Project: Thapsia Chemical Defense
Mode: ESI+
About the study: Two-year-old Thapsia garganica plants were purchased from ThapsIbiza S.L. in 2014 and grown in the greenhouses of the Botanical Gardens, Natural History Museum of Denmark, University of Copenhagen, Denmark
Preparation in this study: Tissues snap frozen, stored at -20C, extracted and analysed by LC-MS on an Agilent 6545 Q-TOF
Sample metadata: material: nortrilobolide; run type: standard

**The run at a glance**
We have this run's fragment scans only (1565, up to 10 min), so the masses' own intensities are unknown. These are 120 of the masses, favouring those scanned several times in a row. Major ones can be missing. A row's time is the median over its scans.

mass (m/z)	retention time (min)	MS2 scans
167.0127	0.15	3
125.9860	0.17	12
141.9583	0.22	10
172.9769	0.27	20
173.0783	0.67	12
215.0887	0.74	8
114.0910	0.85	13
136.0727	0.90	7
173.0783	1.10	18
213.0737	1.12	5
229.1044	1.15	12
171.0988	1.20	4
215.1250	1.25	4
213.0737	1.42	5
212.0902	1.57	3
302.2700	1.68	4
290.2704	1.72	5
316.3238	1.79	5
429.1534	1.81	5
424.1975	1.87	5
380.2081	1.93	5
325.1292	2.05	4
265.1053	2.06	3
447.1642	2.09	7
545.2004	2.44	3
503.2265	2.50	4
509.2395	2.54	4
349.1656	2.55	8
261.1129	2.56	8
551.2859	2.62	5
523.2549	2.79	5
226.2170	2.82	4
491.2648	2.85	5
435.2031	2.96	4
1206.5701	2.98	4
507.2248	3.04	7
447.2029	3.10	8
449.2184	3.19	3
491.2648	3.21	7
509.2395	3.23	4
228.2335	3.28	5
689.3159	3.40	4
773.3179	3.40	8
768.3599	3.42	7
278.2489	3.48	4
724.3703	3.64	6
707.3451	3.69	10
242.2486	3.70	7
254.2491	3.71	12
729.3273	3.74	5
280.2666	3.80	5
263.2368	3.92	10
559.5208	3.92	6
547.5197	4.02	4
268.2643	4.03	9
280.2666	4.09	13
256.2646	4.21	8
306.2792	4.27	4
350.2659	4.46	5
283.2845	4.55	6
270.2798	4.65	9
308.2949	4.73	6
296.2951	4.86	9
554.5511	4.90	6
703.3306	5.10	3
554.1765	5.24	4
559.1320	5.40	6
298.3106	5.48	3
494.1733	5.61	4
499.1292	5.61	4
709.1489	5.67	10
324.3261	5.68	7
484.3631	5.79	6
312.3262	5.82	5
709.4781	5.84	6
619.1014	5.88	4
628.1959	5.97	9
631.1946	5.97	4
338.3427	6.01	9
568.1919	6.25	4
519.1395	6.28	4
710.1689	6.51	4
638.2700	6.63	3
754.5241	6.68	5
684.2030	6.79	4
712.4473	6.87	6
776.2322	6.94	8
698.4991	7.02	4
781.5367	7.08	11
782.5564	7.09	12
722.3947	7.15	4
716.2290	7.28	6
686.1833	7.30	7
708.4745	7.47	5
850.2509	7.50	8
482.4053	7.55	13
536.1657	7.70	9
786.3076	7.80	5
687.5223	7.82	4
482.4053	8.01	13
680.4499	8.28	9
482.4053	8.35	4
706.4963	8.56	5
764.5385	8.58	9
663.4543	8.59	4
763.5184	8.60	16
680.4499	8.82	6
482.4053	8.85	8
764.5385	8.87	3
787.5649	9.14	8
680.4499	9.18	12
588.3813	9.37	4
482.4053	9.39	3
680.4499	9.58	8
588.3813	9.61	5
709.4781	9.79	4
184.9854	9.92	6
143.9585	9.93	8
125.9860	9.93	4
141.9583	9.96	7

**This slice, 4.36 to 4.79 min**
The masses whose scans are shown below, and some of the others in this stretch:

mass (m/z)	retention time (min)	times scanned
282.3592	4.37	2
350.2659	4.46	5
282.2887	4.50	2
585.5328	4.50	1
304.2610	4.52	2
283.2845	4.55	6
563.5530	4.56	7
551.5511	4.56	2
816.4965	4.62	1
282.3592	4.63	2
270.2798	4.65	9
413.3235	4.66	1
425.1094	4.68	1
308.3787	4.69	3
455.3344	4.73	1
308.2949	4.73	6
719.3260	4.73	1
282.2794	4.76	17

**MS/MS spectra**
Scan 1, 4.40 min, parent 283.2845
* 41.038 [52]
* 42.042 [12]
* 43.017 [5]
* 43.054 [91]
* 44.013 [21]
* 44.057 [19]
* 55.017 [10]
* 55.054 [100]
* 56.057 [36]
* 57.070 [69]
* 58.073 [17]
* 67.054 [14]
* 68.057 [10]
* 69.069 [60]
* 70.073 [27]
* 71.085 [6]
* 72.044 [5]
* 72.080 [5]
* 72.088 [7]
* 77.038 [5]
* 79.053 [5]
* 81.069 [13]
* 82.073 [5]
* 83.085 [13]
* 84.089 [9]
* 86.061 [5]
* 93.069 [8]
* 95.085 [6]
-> Fragments with one fitting formula: 83.085 C6H11+, 81.069 C6H9+, 72.080 C4H10N+, 72.044 C3H6NO+, 71.085 C5H11+, 69.069 C5H9+, 67.054 C5H7+, 57.070 C4H9+, 55.054 C4H7+, 55.017 C3H3O+, 43.054 C3H7+, 43.017 C2H3O+, 41.038 C3H5+. No formula scored well. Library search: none.

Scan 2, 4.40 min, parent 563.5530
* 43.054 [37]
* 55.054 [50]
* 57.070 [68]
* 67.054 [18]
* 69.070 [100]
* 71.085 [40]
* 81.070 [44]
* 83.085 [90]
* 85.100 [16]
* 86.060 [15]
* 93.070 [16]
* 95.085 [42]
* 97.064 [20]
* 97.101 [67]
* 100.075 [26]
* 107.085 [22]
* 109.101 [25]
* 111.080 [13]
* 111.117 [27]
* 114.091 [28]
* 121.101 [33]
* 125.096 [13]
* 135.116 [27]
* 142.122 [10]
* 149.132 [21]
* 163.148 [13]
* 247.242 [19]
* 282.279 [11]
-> Composition C36H71N2O2+; not identified further. (p = 1.00). Class: Fatty Acyls.
Peak assignments:
  282.279: C18H36NO+
  247.242: C18H31+
  163.148: C12H19+
  149.132: C11H17+
  142.122: C8H16NO+
  135.116: C10H15+
  125.096: C8H13O+
  121.101: C9H13+
  114.091: C6H12NO+
  111.117: C8H15+
  111.080: C7H11O+
  109.101: C8H13+
  107.085: C8H11+
  100.075: C5H10NO+
  97.101: C7H13+
  97.064: C6H9O+
  95.085: C7H11+
  93.070: C7H9+
  86.060: C4H8NO+
  85.100: C6H13+
  83.085: C6H11+
  81.070: C6H9+
  71.085: C5H11+
  69.070: C5H9+
  67.054: C5H7+
  57.070: C4H9+
  55.054: C4H7+
  43.054: C3H7+

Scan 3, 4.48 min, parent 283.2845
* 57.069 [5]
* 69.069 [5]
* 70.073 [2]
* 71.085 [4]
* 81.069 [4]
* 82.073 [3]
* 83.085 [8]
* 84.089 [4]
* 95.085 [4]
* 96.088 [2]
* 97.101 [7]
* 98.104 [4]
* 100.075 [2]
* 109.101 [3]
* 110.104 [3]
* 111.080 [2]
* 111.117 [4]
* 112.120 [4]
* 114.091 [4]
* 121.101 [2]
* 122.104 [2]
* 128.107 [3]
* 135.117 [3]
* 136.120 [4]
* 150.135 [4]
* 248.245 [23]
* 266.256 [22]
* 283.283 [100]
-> Composition C18H36NO+; not identified further. What was isolated is the M+1 isotope of that ion.

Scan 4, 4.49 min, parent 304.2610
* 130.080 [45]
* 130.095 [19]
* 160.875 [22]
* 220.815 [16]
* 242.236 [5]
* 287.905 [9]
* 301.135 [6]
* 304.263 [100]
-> Tentative composition C20H34NO+. A better scan would help confirm this. Some main peaks are unassigned, so the spectrum may be mixed.

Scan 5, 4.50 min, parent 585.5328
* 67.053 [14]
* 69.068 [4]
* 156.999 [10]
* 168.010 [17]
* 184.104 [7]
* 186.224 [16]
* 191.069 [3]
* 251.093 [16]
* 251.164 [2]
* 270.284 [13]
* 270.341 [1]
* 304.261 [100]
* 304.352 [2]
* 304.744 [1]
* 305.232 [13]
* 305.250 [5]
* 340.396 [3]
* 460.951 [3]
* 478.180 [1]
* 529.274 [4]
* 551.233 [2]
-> Composition C36H70N2NaO2+; not identified further. Another ion of the same compound would help confirm this. (p = 0.98)

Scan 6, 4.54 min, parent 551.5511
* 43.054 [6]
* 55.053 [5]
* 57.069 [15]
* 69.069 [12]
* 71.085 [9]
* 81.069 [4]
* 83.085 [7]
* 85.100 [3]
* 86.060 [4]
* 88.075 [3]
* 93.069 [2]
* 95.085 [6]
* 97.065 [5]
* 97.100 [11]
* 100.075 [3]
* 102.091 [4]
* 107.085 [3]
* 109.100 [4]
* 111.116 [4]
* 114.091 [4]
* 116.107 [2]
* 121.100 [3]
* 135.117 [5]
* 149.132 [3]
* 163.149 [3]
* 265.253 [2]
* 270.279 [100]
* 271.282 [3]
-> Ion C35H71N2O2+, likely [M+H]+ of C35H70N2O2; structure open. (p = 0.78).
Peak assignments:
  270.279: C17H36NO+
  135.117: C10H15+
  102.091: C5H12NO+
  97.100: C7H13+
  97.065: C6H9O+
  95.085: C7H11+
  83.085: C6H11+
  81.069: C6H9+
  71.085: C5H11+
  69.069: C5H9+
  57.069: C4H9+
  55.053: C4H7+
  43.054: C3H7+

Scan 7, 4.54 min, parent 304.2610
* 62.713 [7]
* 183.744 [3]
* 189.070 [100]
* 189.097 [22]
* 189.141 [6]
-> Tentative composition C20H34NO+. A better scan would help confirm this. Some main peaks are unassigned, so the spectrum may be mixed.

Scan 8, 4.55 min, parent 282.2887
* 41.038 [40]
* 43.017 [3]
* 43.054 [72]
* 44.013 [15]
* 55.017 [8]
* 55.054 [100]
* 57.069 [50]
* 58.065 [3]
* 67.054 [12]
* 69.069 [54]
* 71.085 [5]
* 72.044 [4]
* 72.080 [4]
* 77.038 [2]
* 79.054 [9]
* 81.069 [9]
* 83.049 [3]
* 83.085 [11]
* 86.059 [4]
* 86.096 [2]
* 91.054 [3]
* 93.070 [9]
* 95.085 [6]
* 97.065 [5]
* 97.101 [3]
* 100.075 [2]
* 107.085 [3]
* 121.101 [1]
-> Fragments with one fitting formula: 95.085 C7H11+, 83.085 C6H11+, 81.069 C6H9+, 79.054 C6H7+, 69.069 C5H9+, 67.054 C5H7+, 57.069 C4H9+, 55.054 C4H7+, 55.017 C3H3O+, 43.054 C3H7+, 41.038 C3H5+. Candidate ion formulas, none certain: C17H36N3+, score 0.08. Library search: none.

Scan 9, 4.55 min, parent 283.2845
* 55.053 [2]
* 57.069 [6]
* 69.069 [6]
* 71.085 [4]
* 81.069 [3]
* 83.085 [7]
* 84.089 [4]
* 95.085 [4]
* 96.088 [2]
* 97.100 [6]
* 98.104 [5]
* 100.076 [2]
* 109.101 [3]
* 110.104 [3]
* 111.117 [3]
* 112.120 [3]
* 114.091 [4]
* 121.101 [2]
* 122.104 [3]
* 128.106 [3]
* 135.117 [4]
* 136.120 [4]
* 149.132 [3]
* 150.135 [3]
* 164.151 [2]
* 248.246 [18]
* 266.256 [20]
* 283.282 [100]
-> Composition C18H36NO+; not identified further. What was isolated is the M+1 isotope of that ion.

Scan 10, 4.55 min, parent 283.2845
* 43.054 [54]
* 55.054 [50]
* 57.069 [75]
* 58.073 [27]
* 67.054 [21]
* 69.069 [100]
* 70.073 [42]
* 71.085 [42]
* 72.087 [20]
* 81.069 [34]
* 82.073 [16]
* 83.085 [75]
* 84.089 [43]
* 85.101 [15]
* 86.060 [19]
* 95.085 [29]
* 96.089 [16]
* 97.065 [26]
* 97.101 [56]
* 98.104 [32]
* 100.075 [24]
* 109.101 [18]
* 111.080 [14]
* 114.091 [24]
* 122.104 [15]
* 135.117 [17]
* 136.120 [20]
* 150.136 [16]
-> Ion C18H36NO+, likely [M+H]+ of C18H35NO; structure open. What was isolated is the M+1 isotope of that ion. (p = 0.76)

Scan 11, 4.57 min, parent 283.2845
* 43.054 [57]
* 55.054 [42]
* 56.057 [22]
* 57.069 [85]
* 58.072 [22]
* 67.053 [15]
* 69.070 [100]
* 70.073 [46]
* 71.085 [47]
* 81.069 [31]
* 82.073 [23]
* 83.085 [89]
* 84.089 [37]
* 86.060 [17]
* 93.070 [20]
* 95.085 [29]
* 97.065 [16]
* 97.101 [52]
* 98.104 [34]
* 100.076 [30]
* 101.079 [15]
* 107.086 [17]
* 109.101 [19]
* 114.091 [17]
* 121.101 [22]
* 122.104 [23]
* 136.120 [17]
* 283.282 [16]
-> Ion C18H36NO+, likely [M+H]+ of C18H35NO; structure open. What was isolated is the M+1 isotope of that ion. (p = 0.76)

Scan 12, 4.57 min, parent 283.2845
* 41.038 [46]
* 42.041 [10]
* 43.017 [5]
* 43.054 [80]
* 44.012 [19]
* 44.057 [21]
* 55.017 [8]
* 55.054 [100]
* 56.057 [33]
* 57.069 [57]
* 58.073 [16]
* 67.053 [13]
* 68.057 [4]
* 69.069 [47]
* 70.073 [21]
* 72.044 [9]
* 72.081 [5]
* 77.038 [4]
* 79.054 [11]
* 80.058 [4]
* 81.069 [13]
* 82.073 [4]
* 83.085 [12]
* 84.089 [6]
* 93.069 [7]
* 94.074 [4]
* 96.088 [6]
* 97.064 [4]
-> Ion C18H36NO+, likely [M+H]+ of C18H35NO; structure open. What was isolated is the M+1 isotope of that ion. (p = 0.76)

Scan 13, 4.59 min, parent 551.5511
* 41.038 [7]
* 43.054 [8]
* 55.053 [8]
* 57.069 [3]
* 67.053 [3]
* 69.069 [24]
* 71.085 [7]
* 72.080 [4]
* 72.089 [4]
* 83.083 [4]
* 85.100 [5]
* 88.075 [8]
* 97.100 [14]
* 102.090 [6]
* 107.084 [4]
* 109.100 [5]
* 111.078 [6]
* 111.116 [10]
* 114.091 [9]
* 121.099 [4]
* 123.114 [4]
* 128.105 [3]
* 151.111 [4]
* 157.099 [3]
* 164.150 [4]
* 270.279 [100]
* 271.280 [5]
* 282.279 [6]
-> Ion C35H71N2O2+, likely [M+H]+ of C35H70N2O2; structure open. (p = 0.77).
Peak assignments:
  282.279: C18H36NO+
  270.279: C17H36NO+
  114.091: C6H12NO+
  111.116: C8H15+
  109.100: C8H13+
  102.090: C5H12NO+
  97.100: C7H13+
  88.075: C4H10NO+
  85.100: C6H13+
  71.085: C5H11+
  69.069: C5H9+
  55.053: C4H7+
  43.054: C3H7+
  41.038: C3H5+

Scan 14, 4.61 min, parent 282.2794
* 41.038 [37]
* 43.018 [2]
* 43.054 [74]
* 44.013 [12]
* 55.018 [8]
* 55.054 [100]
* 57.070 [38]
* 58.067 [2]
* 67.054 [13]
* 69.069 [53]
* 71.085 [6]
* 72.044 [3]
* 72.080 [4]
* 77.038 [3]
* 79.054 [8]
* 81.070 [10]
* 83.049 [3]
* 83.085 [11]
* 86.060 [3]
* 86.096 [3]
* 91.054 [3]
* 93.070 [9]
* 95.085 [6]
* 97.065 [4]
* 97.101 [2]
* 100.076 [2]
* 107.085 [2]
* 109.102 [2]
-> Composition C18H36NO+; not identified further. Possibly formed in the source. (p = 1.00).
Peak assignments:
  95.085: C7H11+
  93.070: C7H9+
  83.085: C6H11+
  81.070: C6H9+
  79.054: C6H7+
  72.080: C4H10N+
  71.085: C5H11+
  69.069: C5H9+
  67.054: C5H7+
  57.070: C4H9+
  55.054: C4H7+
  55.018: C3H3O+
  44.013: CH2NO+
  43.054: C3H7+
  41.038: C3H5+

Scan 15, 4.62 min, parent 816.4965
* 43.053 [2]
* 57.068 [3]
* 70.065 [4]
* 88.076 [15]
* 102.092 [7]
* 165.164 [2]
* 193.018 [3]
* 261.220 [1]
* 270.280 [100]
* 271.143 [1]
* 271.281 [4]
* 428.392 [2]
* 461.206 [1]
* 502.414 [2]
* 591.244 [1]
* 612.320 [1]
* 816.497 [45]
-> Fragments with one fitting formula: 102.092 C5H12NO+, 88.076 C4H10NO+. No formula scored well. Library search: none.

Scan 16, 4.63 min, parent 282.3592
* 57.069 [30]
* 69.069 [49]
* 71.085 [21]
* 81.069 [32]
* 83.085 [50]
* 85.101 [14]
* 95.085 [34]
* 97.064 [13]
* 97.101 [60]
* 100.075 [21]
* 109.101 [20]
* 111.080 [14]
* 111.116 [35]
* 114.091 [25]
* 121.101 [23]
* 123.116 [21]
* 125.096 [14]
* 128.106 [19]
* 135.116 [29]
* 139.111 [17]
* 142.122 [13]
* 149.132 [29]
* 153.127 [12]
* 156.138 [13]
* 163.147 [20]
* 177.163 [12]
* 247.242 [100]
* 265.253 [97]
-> Fragments with one fitting formula: 81.069 C6H9+, 71.085 C5H11+, 69.069 C5H9+, 57.069 C4H9+. No formula scored well. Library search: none.

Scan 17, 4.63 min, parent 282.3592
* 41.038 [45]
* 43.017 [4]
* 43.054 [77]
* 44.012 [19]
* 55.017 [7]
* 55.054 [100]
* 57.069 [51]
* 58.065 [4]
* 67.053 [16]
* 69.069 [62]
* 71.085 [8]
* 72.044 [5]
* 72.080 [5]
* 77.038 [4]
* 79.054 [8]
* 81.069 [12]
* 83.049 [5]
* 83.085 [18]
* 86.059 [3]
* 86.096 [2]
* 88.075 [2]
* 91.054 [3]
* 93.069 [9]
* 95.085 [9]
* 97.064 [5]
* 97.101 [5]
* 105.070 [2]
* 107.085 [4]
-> Fragments with one fitting formula: 81.069 C6H9+, 79.054 C6H7+, 72.044 C3H6NO+, 71.085 C5H11+, 69.069 C5H9+, 57.069 C4H9+, 55.054 C4H7+, 55.017 C3H3O+, 43.054 C3H7+, 41.038 C3H5+. No formula scored well. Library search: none.

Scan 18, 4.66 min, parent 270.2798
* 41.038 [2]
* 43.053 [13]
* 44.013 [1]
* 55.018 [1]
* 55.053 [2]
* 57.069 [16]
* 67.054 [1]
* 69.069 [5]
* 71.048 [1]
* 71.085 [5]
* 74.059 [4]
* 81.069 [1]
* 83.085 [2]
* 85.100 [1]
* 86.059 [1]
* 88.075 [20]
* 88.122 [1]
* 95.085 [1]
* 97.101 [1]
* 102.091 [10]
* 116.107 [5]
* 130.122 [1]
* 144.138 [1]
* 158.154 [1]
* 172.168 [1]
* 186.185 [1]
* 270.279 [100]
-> [M+H]+ of C17H35NO; a weak lead is Heptadecanamide, CCCCCCCCCCCCCCCCC(N)=O or something close to it. (p = 0.56). Class: Fatty Acyls.
Peak assignments:
  270.279: C17H36NO+ (precursor)
  186.185: C11H24NO+ (loss of C6H12)
  172.168: C10H22NO+ (loss of C7H14)
  144.138: C8H18NO+
  130.122: C7H16NO+
  116.107: C6H14NO+
  102.091: C5H12NO+
  97.101: C7H13+
  95.085: C7H11+
  88.075: C4H10NO+
  85.100: C6H13+
  83.085: C6H11+
  81.069: C6H9+
  74.059: C3H8NO+
  71.085: C5H11+
  69.069: C5H9+
  57.069: C4H9+
  55.053: C4H7+
  44.013: CH2NO+
  43.053: C3H7+
  41.038: C3H5+

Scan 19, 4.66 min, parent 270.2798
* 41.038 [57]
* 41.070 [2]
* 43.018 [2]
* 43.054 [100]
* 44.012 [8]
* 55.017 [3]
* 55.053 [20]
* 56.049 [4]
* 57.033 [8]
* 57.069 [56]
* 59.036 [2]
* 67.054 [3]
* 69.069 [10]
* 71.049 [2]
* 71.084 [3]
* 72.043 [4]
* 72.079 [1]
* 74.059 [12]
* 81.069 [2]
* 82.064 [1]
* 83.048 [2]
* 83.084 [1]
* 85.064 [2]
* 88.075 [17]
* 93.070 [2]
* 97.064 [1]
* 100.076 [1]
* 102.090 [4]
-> Composition C17H36NO+; not identified further. (p = 1.00).
Peak assignments:
  102.090: C5H12NO+
  88.075: C4H10NO+
  74.059: C3H8NO+
  72.043: C3H6NO+
  69.069: C5H9+
  57.069: C4H9+
  57.033: C3H5O+
  55.053: C4H7+
  44.012: CH2NO+
  43.054: C3H7+
  41.038: C3H5+

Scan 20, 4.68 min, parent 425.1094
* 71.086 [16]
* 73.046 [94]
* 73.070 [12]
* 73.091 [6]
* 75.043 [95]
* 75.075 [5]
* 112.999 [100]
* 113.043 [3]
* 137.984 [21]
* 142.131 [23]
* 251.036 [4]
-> Fragments with one fitting formula: 75.043 C3H7O2+, 71.086 C5H11+. No formula scored well. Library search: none.

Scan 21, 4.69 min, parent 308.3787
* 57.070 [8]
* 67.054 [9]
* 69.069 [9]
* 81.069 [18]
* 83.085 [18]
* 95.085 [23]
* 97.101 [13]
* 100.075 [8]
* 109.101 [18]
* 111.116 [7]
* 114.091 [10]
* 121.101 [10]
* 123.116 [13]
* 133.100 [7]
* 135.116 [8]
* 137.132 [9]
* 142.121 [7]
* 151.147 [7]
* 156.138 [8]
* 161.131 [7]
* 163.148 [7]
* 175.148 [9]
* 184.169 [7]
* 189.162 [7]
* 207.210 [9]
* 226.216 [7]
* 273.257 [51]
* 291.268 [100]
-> Fragments with one fitting formula: 97.101 C7H13+, 95.085 C7H11+, 83.085 C6H11+, 81.069 C6H9+, 69.069 C5H9+, 67.054 C5H7+, 57.070 C4H9+. No formula scored well. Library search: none.

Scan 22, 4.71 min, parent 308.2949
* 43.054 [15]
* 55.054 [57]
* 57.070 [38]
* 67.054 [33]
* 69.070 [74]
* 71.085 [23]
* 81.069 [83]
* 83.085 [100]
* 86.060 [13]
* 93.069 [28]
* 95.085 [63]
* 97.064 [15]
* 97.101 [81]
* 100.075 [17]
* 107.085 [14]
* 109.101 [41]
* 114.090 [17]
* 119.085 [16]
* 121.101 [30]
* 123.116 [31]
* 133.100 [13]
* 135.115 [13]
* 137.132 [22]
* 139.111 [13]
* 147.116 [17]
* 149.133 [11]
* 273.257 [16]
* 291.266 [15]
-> A weak lead: FA 20:2 amide, C20H37NO, [M+H]+. (p = 0.51).
Peak assignments:
  291.266: C20H35O+ (loss of NH3)
  273.257: C20H33+ (loss of H2O + NH3)
  149.133: C11H17+
  147.116: C11H15+
  139.111: C9H15O+
  137.132: C10H17+
  135.115: C10H15+
  133.100: C10H13+
  123.116: C9H15+
  121.101: C9H13+
  119.085: C9H11+
  114.090: C6H12NO+
  109.101: C8H13+
  107.085: C8H11+
  100.075: C5H10NO+
  97.101: C7H13+
  97.064: C6H9O+
  95.085: C7H11+
  93.069: C7H9+
  86.060: C4H8NO+
  83.085: C6H11+
  81.069: C6H9+
  71.085: C5H11+
  69.070: C5H9+
  67.054: C5H7+
  57.070: C4H9+
  55.054: C4H7+
  43.054: C3H7+

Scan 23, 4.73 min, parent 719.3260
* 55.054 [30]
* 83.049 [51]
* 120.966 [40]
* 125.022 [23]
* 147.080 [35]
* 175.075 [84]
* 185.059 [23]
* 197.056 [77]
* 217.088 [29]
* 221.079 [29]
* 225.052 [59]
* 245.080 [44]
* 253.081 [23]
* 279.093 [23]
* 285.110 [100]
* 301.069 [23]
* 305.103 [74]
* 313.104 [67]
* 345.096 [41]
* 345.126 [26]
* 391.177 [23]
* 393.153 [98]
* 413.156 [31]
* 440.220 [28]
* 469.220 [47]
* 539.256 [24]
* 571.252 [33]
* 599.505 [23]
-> Tentative composition C35H52NaO14+. A better scan would help confirm this. (p = 0.79).
Peak assignments:
  571.252: C29H40NaO10+
  539.256: C29H40NaO8+
  440.220: C26H32O6+•
  391.177: C21H27O7+
  305.103: C16H17O6+
  253.081: C14H14NaO3+
  245.080: C14H13O4+
  225.052: C12H10NaO3+
  197.056: C11H10NaO2+
  185.059: C12H9O2+
  175.075: C11H11O2+
  147.080: C10H11O+
  125.022: C6H5O3+
  83.049: C5H7O+
  55.054: C4H7+

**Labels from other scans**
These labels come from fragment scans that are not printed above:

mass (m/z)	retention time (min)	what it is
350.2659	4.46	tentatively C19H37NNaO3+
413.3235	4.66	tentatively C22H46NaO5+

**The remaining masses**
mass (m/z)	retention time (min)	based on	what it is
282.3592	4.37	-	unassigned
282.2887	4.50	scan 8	unassigned
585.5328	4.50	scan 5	probably C36H70N2NaO2+
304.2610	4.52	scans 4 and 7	tentatively C20H34NO+ (the spectrum may be mixed)
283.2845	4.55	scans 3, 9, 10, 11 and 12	perhaps an isotope peak of C18H36NO+
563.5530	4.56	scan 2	C36H71N2O2+
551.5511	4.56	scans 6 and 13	probably C35H70N2O2 [M+H]+
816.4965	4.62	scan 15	unassigned
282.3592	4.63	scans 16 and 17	unassigned
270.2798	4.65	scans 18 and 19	tentatively Heptadecanamide or an isomer, C17H35NO [M+H]+, usually a lab contaminant
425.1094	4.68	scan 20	unassigned
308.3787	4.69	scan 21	unassigned
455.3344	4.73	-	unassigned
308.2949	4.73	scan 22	tentatively FA 20:2 amide, C20H37NO [M+H]+
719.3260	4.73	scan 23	tentatively C35H52NaO14+
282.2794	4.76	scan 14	C18H36NO+